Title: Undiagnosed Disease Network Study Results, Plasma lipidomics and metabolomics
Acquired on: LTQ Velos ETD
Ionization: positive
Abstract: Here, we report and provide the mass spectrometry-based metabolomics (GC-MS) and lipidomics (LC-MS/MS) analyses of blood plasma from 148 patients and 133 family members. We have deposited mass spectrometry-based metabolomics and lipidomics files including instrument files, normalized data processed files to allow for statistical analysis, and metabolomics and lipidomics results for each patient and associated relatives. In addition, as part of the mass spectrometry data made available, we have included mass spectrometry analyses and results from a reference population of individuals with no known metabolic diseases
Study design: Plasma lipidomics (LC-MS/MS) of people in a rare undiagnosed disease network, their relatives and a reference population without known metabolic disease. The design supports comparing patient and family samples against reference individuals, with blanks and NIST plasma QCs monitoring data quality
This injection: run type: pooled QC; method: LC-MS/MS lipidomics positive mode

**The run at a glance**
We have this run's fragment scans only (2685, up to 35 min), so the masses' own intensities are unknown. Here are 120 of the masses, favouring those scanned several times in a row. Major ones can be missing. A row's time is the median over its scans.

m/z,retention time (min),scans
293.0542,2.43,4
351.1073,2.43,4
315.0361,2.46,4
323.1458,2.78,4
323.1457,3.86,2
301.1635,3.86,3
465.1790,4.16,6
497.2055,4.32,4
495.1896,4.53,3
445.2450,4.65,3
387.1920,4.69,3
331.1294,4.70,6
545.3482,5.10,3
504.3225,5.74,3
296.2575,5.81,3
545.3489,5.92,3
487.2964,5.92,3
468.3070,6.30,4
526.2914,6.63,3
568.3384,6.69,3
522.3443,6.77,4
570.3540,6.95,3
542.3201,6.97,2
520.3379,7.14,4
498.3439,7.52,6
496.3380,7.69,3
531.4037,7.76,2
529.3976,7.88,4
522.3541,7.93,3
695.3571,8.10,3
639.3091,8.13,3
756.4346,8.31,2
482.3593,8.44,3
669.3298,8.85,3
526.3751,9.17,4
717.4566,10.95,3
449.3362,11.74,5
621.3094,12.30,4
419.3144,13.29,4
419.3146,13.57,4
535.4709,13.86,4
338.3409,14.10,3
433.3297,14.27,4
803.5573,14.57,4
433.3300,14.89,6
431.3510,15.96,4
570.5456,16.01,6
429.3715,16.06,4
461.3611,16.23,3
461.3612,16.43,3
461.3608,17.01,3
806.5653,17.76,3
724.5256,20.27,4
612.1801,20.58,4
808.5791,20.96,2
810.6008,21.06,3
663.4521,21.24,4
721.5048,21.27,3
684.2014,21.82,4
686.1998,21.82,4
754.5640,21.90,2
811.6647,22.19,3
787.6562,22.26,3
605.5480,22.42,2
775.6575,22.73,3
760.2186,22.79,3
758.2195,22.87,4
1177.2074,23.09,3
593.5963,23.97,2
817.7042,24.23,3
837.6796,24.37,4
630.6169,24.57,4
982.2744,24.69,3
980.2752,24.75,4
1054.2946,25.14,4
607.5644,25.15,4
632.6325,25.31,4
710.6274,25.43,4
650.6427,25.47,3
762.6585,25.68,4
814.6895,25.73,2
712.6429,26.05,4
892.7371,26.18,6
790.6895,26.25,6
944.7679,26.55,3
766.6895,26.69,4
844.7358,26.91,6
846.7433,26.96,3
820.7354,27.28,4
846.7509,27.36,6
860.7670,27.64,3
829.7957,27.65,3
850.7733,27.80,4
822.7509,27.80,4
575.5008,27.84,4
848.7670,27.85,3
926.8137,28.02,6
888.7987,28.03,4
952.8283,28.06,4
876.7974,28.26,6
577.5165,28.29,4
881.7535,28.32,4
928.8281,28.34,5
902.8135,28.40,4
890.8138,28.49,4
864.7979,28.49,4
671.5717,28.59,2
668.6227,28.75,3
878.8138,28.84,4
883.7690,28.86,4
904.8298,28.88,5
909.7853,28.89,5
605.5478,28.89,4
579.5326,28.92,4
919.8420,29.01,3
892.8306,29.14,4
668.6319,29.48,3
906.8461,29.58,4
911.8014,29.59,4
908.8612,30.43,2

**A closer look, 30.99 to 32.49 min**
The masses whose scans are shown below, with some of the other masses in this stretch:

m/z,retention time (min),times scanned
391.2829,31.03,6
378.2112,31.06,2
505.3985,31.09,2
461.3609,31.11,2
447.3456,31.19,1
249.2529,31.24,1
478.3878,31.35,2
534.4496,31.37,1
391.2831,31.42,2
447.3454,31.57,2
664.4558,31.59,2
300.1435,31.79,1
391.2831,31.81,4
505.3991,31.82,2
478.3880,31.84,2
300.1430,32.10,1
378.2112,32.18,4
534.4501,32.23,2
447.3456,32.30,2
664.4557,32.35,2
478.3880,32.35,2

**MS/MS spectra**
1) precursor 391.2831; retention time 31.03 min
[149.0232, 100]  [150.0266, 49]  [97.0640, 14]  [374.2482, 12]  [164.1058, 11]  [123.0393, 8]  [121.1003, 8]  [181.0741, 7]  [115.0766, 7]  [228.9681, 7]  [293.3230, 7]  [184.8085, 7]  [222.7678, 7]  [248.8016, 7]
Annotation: Likely formula C24H38O4 ([M+H]+, ion C24H39O4+). (p = 0.79).
Ranked candidates for C24H38O4 [M+H]+:
6% Dioctyl Phthalate, CCCCCCCCOC(=O)c1ccccc1C(=O)OCCCCCCCC
5% Diisooctyl phthalate, CC(C)CCCCCOC(=O)c1ccccc1C(=O)OCCCCCC(C)C
4% Di-n-2-propylpentylphthalate, CCCC(CCC)COC(=O)c1ccccc1C(=O)OCC(CCC)CCC
85% other
Fragment ions:
97.0640: C6H9O+
121.1003: C9H13+
149.0232: C8H5O3+

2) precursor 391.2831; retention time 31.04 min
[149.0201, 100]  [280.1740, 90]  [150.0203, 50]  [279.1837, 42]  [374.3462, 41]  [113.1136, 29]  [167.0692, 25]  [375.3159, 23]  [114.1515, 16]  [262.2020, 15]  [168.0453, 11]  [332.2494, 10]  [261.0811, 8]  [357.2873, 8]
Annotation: Ion formula probably C24H39O4+. Some main peaks are unassigned, so the spectrum may be mixed.

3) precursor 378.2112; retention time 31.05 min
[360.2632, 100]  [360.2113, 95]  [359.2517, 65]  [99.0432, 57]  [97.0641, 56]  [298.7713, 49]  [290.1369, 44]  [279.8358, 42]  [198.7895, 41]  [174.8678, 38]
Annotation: Ion formula probably C17H32NO8+. This scan alone may not settle the call.

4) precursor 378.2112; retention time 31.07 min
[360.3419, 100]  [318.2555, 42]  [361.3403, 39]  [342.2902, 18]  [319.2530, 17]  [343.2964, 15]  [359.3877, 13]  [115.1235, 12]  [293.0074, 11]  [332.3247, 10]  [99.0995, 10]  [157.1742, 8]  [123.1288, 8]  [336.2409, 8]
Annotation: Ion formula probably C17H32NO8+. This scan alone may not settle the call.

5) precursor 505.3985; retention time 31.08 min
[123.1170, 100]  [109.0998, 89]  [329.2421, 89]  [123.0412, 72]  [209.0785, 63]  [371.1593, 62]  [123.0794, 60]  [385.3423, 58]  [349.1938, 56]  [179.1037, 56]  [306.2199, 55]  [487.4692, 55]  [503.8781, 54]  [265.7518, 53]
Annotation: Ion formula probably C30H53N2O4+.

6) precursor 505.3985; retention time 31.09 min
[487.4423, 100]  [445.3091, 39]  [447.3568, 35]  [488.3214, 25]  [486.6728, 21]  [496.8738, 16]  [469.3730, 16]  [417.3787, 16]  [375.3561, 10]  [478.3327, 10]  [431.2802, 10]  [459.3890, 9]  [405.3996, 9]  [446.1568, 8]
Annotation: Ion formula probably C30H53N2O4+. This scan alone may not settle the call.

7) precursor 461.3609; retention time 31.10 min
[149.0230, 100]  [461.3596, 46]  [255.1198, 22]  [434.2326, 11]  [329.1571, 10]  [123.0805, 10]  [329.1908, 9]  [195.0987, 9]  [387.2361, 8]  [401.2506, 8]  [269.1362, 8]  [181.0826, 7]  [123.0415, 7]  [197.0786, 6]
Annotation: Ion formula probably C29H49O4+. This ion alone may not settle the call. (p = 0.56).
Fragment ions:
123.0805: C8H11O+
149.0230: C8H5O3+
461.3596: C29H49O4+ precursor

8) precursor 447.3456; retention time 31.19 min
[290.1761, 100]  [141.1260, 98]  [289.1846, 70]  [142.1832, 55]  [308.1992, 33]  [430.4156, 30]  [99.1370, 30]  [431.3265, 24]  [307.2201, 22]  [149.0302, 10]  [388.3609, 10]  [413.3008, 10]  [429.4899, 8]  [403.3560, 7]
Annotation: Ion formula probably C28H47O4+. Some main peaks are unassigned, so the spectrum may be mixed.

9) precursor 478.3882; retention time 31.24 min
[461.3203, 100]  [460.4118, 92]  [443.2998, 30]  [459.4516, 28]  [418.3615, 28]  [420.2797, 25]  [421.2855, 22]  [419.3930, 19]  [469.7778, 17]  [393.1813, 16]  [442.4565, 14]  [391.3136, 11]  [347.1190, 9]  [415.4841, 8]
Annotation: Ion formula probably C29H52NO4+. This scan alone may not settle the call.

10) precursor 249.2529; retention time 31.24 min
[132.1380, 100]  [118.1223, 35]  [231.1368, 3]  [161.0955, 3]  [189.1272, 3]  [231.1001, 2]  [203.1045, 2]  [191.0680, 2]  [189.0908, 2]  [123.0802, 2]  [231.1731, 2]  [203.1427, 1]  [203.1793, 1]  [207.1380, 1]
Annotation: By mass alone: 132.1380 C7H18NO+, 118.1223 C6H16NO+.

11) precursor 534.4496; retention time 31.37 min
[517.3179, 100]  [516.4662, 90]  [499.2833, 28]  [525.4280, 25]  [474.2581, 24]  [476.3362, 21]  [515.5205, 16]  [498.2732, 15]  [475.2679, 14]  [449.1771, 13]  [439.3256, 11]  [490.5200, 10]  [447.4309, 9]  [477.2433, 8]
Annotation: Ion formula probably C33H60NO4+. This scan alone may not settle the call. Some main peaks are unassigned, so the spectrum may be mixed.

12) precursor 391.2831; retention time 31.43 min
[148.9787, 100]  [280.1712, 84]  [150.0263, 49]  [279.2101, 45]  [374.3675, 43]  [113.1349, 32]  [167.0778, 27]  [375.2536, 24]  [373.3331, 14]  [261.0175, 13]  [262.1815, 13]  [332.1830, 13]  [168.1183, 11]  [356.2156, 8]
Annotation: Ion formula probably C24H39O4+. Some main peaks are unassigned, so the spectrum may be mixed.

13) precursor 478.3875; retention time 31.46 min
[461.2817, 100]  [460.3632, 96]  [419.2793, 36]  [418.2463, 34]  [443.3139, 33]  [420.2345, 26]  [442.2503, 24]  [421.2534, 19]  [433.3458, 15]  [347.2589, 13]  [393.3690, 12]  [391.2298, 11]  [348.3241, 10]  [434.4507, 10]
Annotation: Ion formula probably C29H52NO4+.

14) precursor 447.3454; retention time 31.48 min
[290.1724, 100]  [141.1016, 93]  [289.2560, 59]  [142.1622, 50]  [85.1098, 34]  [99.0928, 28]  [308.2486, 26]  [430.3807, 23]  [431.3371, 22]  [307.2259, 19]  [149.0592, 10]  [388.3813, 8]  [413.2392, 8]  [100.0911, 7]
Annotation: Ion formula probably C28H47O4+. This scan alone may not settle the call. Some main peaks are unassigned, so the spectrum may be mixed.

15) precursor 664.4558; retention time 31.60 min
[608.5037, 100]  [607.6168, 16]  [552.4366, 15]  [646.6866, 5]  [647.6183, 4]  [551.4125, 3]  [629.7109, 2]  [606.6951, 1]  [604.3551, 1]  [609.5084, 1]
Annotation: Ion formula probably C42H64O4P+. What was isolated is the M+1 isotope of that ion.

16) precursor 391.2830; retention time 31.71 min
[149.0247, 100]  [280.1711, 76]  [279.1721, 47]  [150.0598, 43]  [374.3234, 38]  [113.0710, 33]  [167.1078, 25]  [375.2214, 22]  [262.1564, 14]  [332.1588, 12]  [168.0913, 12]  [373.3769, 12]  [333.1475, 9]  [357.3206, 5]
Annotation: Ion formula probably C24H39O4+. Some main peaks are unassigned, so the spectrum may be mixed.

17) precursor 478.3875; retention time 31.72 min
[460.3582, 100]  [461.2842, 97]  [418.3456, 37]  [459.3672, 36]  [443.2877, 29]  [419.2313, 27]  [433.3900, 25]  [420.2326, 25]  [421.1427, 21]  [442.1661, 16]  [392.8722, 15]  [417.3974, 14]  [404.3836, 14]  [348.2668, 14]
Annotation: Ion formula probably C29H52NO4+.

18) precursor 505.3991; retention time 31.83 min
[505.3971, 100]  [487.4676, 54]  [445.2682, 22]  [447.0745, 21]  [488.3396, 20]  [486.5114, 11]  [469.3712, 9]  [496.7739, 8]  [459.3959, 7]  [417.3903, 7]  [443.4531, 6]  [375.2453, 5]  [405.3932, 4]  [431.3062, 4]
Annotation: Ion formula probably C30H53N2O4+. This scan alone may not settle the call.

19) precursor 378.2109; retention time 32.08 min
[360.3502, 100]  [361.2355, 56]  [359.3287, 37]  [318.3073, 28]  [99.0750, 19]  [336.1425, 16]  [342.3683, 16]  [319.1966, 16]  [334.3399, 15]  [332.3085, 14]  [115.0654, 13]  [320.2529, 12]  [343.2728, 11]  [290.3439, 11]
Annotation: Ion formula probably C17H32NO8+. This scan alone may not settle the call.

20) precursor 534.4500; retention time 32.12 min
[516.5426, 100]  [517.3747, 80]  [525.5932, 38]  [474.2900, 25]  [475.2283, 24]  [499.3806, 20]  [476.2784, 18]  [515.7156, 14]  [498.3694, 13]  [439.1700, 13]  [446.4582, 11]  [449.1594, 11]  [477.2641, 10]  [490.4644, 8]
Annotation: Ion formula probably C33H60NO4+. This scan alone may not settle the call. Some main peaks are unassigned, so the spectrum may be mixed.

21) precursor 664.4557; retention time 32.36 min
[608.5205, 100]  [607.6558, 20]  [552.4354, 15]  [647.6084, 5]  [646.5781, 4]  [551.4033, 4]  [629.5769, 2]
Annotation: Ion formula probably C42H64O4P+. What was isolated is the M+1 isotope of that ion.

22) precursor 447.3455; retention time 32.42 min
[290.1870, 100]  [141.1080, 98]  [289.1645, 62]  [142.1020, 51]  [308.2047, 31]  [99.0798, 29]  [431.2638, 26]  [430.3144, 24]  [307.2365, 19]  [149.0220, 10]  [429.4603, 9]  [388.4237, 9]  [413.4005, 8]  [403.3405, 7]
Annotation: Ion formula probably C28H47O4+. Some main peaks are unassigned, so the spectrum may be mixed.

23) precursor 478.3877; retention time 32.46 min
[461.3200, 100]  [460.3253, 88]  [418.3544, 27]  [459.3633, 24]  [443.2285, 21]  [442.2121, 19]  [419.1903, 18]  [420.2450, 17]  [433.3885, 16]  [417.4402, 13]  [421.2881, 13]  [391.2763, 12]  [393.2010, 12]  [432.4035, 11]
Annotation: Ion formula probably C29H52NO4+.

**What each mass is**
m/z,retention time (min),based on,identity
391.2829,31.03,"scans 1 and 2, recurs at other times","probably C24H38O4 [M+H]+ (perhaps background, or a peak's tail)"
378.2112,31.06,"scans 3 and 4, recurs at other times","tentatively C17H32NO8+ (perhaps background, or a peak's tail)"
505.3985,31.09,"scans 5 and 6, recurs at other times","tentatively C30H53N2O4+ (perhaps background, or a peak's tail)"
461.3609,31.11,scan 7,tentatively C29H49O4+
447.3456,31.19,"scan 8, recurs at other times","tentatively C28H47O4+ (the spectrum may be mixed) (perhaps background, or a peak's tail)"
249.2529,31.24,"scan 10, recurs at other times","unknown (perhaps background, or a peak's tail)"
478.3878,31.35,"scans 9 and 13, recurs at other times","tentatively C29H52NO4+ (perhaps background, or a peak's tail)"
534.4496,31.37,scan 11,tentatively C33H60NO4+ (the spectrum may be mixed)
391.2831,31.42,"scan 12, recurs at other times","tentatively C24H39O4+ (the spectrum may be mixed) (perhaps background, or a peak's tail)"
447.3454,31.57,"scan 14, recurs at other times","tentatively C28H47O4+ (the spectrum may be mixed) (perhaps background, or a peak's tail)"
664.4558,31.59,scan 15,perhaps an isotope peak of C42H64O4P+
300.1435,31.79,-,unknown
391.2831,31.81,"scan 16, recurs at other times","tentatively C24H39O4+ (the spectrum may be mixed) (perhaps background, or a peak's tail)"
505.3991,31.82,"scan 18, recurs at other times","tentatively C30H53N2O4+ (perhaps background, or a peak's tail)"
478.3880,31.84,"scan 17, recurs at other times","tentatively C29H52NO4+ (perhaps background, or a peak's tail)"
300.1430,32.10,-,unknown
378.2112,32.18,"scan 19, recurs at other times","tentatively C17H32NO8+ (perhaps background, or a peak's tail)"
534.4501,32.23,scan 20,tentatively C33H60NO4+ (the spectrum may be mixed)
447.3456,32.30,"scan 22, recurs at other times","tentatively C28H47O4+ (the spectrum may be mixed) (perhaps background, or a peak's tail)"
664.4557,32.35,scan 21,perhaps an isotope peak of C42H64O4P+
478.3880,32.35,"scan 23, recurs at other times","tentatively C29H52NO4+ (perhaps background, or a peak's tail)"